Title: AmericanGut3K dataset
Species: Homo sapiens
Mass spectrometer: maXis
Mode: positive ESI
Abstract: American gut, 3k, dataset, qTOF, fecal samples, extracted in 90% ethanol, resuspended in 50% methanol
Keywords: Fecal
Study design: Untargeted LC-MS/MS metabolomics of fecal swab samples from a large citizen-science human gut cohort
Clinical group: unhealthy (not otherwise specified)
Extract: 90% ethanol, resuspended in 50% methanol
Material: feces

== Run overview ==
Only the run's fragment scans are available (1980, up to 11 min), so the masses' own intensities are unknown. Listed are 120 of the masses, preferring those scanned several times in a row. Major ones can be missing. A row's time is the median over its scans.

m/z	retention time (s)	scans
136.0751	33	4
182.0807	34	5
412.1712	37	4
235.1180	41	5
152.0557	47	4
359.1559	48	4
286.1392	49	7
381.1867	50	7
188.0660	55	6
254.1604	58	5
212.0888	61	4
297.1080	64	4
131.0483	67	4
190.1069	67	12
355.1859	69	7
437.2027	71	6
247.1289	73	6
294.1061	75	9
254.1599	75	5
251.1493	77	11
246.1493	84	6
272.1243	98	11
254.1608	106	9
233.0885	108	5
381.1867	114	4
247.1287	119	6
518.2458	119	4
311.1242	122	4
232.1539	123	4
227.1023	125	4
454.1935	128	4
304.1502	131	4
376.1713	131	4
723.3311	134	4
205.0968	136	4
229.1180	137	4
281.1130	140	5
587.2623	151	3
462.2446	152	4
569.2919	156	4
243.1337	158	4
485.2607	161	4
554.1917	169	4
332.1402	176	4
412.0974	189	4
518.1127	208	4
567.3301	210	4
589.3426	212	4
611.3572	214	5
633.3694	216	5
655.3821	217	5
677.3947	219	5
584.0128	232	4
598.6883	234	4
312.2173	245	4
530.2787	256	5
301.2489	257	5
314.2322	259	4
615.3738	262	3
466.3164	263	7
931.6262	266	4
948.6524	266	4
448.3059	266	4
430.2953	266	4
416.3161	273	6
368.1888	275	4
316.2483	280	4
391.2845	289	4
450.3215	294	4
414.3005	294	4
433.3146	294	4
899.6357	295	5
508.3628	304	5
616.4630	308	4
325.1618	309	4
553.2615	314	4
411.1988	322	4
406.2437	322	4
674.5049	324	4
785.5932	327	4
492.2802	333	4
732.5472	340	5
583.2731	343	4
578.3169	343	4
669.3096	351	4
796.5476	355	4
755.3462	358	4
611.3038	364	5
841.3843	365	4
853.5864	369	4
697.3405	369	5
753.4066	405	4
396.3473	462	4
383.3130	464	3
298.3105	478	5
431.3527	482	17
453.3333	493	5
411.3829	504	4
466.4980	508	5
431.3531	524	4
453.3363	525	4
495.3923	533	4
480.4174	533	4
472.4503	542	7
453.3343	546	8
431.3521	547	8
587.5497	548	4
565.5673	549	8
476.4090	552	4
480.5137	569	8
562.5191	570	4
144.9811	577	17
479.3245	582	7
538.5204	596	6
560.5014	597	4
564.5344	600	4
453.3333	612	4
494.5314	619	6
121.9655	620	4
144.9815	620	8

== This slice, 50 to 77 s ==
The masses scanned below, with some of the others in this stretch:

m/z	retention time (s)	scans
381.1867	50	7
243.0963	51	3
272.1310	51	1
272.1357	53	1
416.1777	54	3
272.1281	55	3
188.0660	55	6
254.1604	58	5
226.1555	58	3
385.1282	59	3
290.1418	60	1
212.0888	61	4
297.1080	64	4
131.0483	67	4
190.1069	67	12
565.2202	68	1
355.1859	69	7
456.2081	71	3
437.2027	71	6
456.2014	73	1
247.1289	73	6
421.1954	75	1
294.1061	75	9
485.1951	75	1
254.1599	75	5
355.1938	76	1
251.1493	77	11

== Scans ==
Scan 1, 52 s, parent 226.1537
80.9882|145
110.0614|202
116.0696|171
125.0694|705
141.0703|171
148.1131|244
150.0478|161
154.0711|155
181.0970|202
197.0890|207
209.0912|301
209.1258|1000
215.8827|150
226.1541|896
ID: The ion is C11H20N3O2+. A better scan would help confirm this.

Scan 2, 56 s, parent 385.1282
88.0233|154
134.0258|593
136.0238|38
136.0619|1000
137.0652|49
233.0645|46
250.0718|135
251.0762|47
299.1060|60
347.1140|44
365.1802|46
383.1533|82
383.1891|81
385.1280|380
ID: [M+H]+ of C14H20N6O5S, probably S-adenosylhomocysteine, Nc1ncnc2c1ncn2C1OC(CSCCC(N)C(=O)O)C(O)C1O. Confidence 0.86. Likely class: 5'-deoxyribonucleosides.
Peak formulas, by exact mass: 385.1280 precursor; 136.0619 C5H6N5+ protonated adenine; 134.0258 C4H8NO2S+ (piece *SCCC(N)C(=O)O)
Chance of each structure for C14H20N6O5S [M+H]+: S-adenosylhomocysteine, Nc1ncnc2c1ncn2C1OC(CSCCC(N)C(=O)O)C(O)C1O, p=0.86; none of these, p=0.14

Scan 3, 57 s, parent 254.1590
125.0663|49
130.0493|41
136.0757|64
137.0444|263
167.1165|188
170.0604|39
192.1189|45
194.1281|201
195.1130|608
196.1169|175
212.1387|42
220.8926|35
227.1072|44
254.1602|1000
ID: Likely formula C11H19N5O2 ([M+H]+, ion C11H20N5O2+). Confidence 0.92. Likely class: Carboxylic acids and derivatives.
Peak formulas, by exact mass: 254.1602 precursor; 212.1387 C10H18N3O2+ loss of CH2N2; 195.1130 C10H15N2O2+ loss of CH5N3; 194.1281 C10H16N3O+ loss of CH4N2O; 167.1165 C9H15N2O+ loss of C2H5N3O; 137.0444 C5H5N4O+ loss of C6H15NO; 136.0757 C8H10NO+ loss of C3H10N4O
Chance of each structure for C11H19N5O2 [M+H]+: Verpacamide A, NC(N)=NCCCC1NC(=O)C2CCCN2C1=O, p=0.51; none of these, p=0.49

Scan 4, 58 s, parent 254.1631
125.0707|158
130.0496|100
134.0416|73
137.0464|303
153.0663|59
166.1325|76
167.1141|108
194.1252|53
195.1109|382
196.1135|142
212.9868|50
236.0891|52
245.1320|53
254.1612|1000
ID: By mass alone: 166.1325 C9H16N3+.

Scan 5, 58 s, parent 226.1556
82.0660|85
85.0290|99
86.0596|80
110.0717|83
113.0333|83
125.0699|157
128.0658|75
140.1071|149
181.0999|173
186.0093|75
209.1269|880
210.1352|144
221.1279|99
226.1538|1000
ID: Ion formula probably C11H20N3O2+. A better scan would help confirm this. Confidence 0.84.
Peak formulas, by exact mass: 226.1538 precursor; 210.1352 C11H18N2O2+•; 209.1269 C11H17N2O2+ loss of NH3; 140.1071 C8H14NO+ loss of C3H6N2O; 125.0699 C6H9N2O+ loss of C5H11NO; 113.0333 C4H5N2O2+ loss of C7H15N; 86.0596 C4H8NO+ loss of C7H12N2O; 85.0290 C4H5O2+ loss of C7H15N3

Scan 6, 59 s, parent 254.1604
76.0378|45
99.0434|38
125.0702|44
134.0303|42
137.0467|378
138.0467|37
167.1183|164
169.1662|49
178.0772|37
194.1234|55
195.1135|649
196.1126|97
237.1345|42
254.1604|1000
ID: The ion is C11H20N5O2+. A better scan would help confirm this.

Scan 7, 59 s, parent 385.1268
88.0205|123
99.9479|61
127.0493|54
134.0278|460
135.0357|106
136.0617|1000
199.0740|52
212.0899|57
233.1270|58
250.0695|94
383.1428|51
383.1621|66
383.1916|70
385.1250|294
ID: Tentatively S-adenosylhomocysteine, Nc1ncnc2c1ncn2C1OC(CSCCC(N)C(=O)O)C(O)C1O (C14H20N6O5S, [M+H]+). Confidence 0.56. Likely class: 5'-deoxyribonucleosides.
Peak formulas, by exact mass: 385.1250 precursor; 212.0899 C10H14NO4+ loss of C4H7N5OS; 136.0617 C5H6N5+; 127.0493 C5H7N2O2+; 88.0205 C3H6NS+
Chance of each structure for C14H20N6O5S [M+H]+: S-adenosylhomocysteine, Nc1ncnc2c1ncn2C1OC(CSCCC(N)C(=O)O)C(O)C1O, p=0.56; CNC(CSCC1OC(n2cnc3c(N)ncnc32)C(O)C1O)C(=O)O (in silico), p=0.03; none of these, p=0.41

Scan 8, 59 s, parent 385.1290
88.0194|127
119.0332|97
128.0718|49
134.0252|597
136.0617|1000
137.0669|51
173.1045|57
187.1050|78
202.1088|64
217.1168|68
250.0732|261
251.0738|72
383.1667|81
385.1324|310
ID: [M+H]+ of C14H20N6O5S, probably S-adenosylhomocysteine, Nc1ncnc2c1ncn2C1OC(CSCCC(N)C(=O)O)C(O)C1O. Confidence 0.82. Likely class: 5'-deoxyribonucleosides.
Peak formulas, by exact mass: 217.1168 C9H17N2O4+ loss of C5H4N4OS; 136.0617 C5H6N5+ protonated adenine; 119.0332 C4H7O4+
Chance of each structure for C14H20N6O5S [M+H]+: S-adenosylhomocysteine, Nc1ncnc2c1ncn2C1OC(CSCCC(N)C(=O)O)C(O)C1O, p=0.82; none of these, p=0.18

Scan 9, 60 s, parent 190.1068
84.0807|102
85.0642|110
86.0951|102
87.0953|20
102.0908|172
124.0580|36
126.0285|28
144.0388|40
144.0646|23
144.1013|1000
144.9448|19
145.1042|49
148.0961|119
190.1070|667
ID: The ion is C8H16NO4+. Confidence 1.00.
Peak formulas, by exact mass: 190.1070 precursor; 148.0961 C6H14NO3+ loss of C2H2O; 144.1013 C7H14NO2+ loss of CH2O2; 102.0908 C5H12NO+ loss of C3H4O3; 86.0951 C5H12N+ loss of C3H4O4; 85.0642 C5H9O+ loss of C3H7NO3; 84.0807 C5H10N+ loss of C3H6O4

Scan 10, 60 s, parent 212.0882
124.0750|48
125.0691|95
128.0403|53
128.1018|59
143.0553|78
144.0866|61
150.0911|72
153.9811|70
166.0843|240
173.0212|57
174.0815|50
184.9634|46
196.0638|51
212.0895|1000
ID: The ion is C8H15NNaO4+. Another ion of the same compound would help confirm this.

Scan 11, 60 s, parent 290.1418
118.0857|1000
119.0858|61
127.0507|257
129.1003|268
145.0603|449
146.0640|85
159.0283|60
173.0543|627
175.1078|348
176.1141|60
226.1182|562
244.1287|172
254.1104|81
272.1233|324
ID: By mass alone: 119.0858 C9H11+, 118.0857 C5H12NO2+.

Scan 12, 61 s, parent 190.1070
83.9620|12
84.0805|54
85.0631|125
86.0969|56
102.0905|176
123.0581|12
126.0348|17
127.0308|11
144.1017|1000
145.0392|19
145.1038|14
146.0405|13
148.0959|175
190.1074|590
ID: The ion is C8H16NO4+. Confidence 1.00.
Peak formulas, by exact mass: 190.1074 precursor; 148.0959 C6H14NO3+ loss of C2H2O; 144.1017 C7H14NO2+ loss of CH2O2; 102.0905 C5H12NO+ loss of C3H4O3; 86.0969 C5H12N+ loss of C3H4O4; 84.0805 C5H10N+ loss of C3H6O4

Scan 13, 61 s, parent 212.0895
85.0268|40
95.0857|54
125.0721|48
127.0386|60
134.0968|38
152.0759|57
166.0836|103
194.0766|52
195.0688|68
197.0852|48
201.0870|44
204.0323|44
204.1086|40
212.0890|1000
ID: The ion is C8H15NNaO4+. Another ion of the same compound would help confirm this.

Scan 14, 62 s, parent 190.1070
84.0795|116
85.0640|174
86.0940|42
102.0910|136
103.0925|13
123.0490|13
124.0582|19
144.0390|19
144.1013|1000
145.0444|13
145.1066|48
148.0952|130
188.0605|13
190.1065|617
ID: The ion is C8H16NO4+. Confidence 1.00.
Peak formulas, by exact mass: 190.1065 precursor; 148.0952 C6H14NO3+ loss of C2H2O; 144.1013 C7H14NO2+ loss of CH2O2; 102.0910 C5H12NO+ loss of C3H4O3; 85.0640 C5H9O+ loss of C3H7NO3; 84.0795 C5H10N+ loss of C3H6O4

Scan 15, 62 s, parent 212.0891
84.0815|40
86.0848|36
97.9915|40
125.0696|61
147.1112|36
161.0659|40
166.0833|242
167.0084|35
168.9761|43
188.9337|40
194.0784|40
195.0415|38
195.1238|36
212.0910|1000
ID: Precursor loses H2O to 194.0784, CH2O2 to 166.0833. By mass alone: 147.1112 C6H15N2O2+.

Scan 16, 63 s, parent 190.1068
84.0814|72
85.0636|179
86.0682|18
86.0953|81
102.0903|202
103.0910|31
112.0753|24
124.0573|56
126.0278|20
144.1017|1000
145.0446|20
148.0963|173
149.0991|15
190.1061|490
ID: The ion is C8H16NO4+. Confidence 1.00.
Peak formulas, by exact mass: 190.1061 precursor; 148.0963 C6H14NO3+ loss of C2H2O; 144.1017 C7H14NO2+ loss of CH2O2; 102.0903 C5H12NO+ loss of C3H4O3; 86.0953 C5H12N+ loss of C3H4O4; 85.0636 C5H9O+ loss of C3H7NO3; 84.0814 C5H10N+ loss of C3H6O4

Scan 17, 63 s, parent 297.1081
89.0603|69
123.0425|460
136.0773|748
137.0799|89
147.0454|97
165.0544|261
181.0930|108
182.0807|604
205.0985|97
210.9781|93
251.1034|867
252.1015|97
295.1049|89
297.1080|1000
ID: Likely formula C13H16N2O6 ([M+H]+, ion C13H17N2O6+).

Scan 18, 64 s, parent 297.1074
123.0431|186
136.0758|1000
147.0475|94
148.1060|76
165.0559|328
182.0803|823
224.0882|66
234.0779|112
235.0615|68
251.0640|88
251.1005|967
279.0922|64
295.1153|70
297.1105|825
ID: Precursor loses CH2O2 to 251.1005. Candidate ion formulas, none certain: C13H17N2O6+, score 0.94. The first would be C13H16N2O6 as [M+H]+. Assuming C13H17N2O6+: fragments: 251.1005 C12H15N2O4+, 251.0640 C11H11N2O5+, 182.0803 C9H12NO3+, 136.0758 C8H10NO+, 123.0431 C7H7O2+.

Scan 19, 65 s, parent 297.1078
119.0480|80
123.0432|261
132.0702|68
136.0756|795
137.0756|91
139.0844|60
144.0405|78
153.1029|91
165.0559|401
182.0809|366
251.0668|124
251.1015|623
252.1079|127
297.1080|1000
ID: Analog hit: Gly-Tyr | NCC(=O)NC(Cc1ccc(O)cc1)C(=O)O | [M+H]+ | delta +58.0055 | +C2H2O2. (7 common, 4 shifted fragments) Ion C13H17N2O6+, neutral C13H16N2O6. The link is tentative.
Peak formulas, by exact mass: 297.1080 precursor; 252.1079 C12H16N2O4+•; 251.1015 C12H15N2O4+ loss of CH2O2; 182.0809 C9H12NO3+ loss of C4H5NO3; 165.0559 C12H7N+•; 136.0756 C8H10NO+ loss of C5H7NO5; 123.0432 C7H7O2+ loss of C6H10N2O4; 119.0480 C8H7O+ loss of C5H10N2O5

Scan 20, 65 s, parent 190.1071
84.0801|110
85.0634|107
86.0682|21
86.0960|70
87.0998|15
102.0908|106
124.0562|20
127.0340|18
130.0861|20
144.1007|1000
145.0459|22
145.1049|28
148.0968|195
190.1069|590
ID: The ion is C8H16NO4+. Confidence 1.00.
Peak formulas, by exact mass: 190.1069 precursor; 148.0968 C6H14NO3+ loss of C2H2O; 144.1007 C7H14NO2+ loss of CH2O2; 102.0908 C5H12NO+ loss of C3H4O3; 86.0960 C5H12N+ loss of C3H4O4; 84.0801 C5H10N+ loss of C3H6O4

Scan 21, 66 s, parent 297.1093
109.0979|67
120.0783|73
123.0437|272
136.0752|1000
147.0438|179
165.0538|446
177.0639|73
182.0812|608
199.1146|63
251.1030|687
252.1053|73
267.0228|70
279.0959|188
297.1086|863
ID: Ion formula probably C13H17N2O6+. Confidence 0.56. Likely class: Carboxylic acids and derivatives.
Peak formulas, by exact mass: 297.1086 precursor; 279.0959 C13H15N2O5+ loss of H2O; 251.1030 C12H15N2O4+ loss of CH2O2; 182.0812 C9H12NO3+ loss of C4H5NO3; 165.0538 C9H9O3+ loss of C4H8N2O3; 147.0438 C9H7O2+ loss of C4H10N2O4; 136.0752 C8H10NO+ loss of C5H7NO5; 123.0437 C7H7O2+ loss of C6H10N2O4
Chance of each structure for C13H16N2O6 [M+H]+: Aspartyltyrosine, NC(CC(=O)O)C(=O)NC(Cc1ccc(O)cc1)C(=O)O, p=0.21; NC(CC(=O)NC(Cc1ccc(O)cc1)C(=O)O)C(=O)O, p=0.13; none of these, p=0.66

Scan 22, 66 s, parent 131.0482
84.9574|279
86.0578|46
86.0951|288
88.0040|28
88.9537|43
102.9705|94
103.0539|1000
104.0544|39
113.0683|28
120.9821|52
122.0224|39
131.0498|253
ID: Precursor loses CO to 103.0539. By mass alone: 103.0539 C8H7+.

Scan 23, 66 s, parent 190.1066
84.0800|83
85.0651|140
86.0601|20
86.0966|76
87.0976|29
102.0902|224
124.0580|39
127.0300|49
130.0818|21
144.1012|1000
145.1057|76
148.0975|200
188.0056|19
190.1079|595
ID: The ion is C8H16NO4+. Confidence 1.00.
Peak formulas, by exact mass: 190.1079 precursor; 144.1012 C7H14NO2+ loss of CH2O2; 102.0902 C5H12NO+ loss of C3H4O3; 86.0966 C5H12N+ loss of C3H4O4; 85.0651 C5H9O+ loss of C3H7NO3; 84.0800 C5H10N+ loss of C3H6O4

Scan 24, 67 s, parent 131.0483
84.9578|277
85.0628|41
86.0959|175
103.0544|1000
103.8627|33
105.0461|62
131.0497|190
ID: By mass alone: 103.0544 C8H7+.

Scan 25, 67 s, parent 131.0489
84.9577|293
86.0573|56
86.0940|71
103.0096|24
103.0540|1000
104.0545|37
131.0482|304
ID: The ion is C9H7O+. Confidence 1.00.
Peak formulas, by exact mass: 131.0482 precursor; 103.0540 C8H7+ loss of CO

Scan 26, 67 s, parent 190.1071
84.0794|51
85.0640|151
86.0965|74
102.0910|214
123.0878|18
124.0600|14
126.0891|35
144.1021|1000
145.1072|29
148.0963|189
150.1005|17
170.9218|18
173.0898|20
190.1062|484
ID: The ion is C8H16NO4+. Confidence 1.00.
Peak formulas, by exact mass: 190.1062 precursor; 148.0963 C6H14NO3+ loss of C2H2O; 144.1021 C7H14NO2+ loss of CH2O2; 102.0910 C5H12NO+ loss of C3H4O3; 86.0965 C5H12N+ loss of C3H4O4; 85.0640 C5H9O+ loss of C3H7NO3; 84.0794 C5H10N+ loss of C3H6O4

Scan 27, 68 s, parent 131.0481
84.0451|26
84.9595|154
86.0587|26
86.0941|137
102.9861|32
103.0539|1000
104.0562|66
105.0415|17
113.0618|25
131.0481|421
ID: The ion is C9H7O+. Confidence 1.00.
Peak formulas, by exact mass: 131.0481 precursor; 103.0539 C8H7+ loss of CO

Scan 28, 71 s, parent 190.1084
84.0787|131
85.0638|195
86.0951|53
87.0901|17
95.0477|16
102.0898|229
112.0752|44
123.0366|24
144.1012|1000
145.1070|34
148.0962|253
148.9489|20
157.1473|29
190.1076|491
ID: The ion is C8H16NO4+. Confidence 1.00.
Peak formulas, by exact mass: 190.1076 precursor; 148.0962 C6H14NO3+ loss of C2H2O; 144.1012 C7H14NO2+ loss of CH2O2; 112.0752 C6H10NO+ loss of C2H6O3; 86.0951 C5H12N+ loss of C3H4O4; 85.0638 C5H9O+ loss of C3H7NO3

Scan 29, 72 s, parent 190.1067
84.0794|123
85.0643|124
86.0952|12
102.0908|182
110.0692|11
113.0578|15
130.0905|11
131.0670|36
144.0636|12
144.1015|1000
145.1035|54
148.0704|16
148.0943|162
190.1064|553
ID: The ion is C8H16NO4+. Confidence 1.00.
Peak formulas, by exact mass: 190.1064 precursor; 144.1015 C7H14NO2+ loss of CH2O2; 102.0908 C5H12NO+ loss of C3H4O3; 85.0643 C5H9O+ loss of C3H7NO3

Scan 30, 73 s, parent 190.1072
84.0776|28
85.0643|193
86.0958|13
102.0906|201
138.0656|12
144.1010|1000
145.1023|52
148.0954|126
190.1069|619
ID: The ion is C8H16NO4+. Confidence 1.00.
Peak formulas, by exact mass: 190.1069 precursor; 148.0954 C6H14NO3+ loss of C2H2O; 144.1010 C7H14NO2+ loss of CH2O2; 102.0906 C5H12NO+ loss of C3H4O3; 85.0643 C5H9O+ loss of C3H7NO3

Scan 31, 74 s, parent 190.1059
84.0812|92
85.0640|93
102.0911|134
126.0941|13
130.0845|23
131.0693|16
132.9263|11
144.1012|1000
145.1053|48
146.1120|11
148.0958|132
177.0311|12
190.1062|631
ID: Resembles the [M+H]+ spectrum of a known compound (CC(=O)NC(CCCCNC(CC(C)C)C(=O)O)C(=O)O, m/z 303.1914); the precursor differs by -C6H11NO. 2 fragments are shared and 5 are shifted. So [M+H]+ of C8H15NO4. The scaffold is a hypothesis.
Peak formulas, by exact mass: 190.1062 precursor; 148.0958 C6H14NO3+ loss of C2H2O; 144.1012 C7H14NO2+ loss of CH2O2; 102.0911 C5H12NO+ loss of C3H4O3; 85.0640 C5H9O+ loss of C3H7NO3; 84.0812 C5H10N+ loss of C3H6O4

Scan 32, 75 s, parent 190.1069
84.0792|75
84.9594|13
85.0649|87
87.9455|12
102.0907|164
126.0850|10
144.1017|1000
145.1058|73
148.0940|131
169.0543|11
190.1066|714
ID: The ion is C8H16NO4+. Confidence 1.00.
Peak formulas, by exact mass: 190.1066 precursor; 144.1017 C7H14NO2+ loss of CH2O2; 102.0907 C5H12NO+ loss of C3H4O3; 85.0649 C5H9O+ loss of C3H7NO3

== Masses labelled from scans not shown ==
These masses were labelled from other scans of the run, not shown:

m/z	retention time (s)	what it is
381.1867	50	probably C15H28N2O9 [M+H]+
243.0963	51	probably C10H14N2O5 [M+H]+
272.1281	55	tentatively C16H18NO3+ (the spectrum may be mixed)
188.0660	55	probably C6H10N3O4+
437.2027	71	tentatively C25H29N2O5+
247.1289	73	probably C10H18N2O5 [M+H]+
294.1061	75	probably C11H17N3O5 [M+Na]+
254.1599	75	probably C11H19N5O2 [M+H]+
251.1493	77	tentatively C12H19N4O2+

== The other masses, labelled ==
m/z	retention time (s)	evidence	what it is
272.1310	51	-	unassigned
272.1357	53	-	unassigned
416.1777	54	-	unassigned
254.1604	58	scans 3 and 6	probably C11H19N5O2 [M+H]+
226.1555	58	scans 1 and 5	probably C11H20N3O2+
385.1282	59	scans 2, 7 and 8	likely S-adenosylhomocysteine, C14H20N6O5S [M+H]+
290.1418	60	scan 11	unassigned
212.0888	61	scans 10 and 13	probably C8H15NNaO4+
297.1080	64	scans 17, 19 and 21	probably C13H16N2O6 [M+H]+
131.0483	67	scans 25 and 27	C9H7O+
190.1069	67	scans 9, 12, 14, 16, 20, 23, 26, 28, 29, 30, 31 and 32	probably C8H15NO4 [M+H]+
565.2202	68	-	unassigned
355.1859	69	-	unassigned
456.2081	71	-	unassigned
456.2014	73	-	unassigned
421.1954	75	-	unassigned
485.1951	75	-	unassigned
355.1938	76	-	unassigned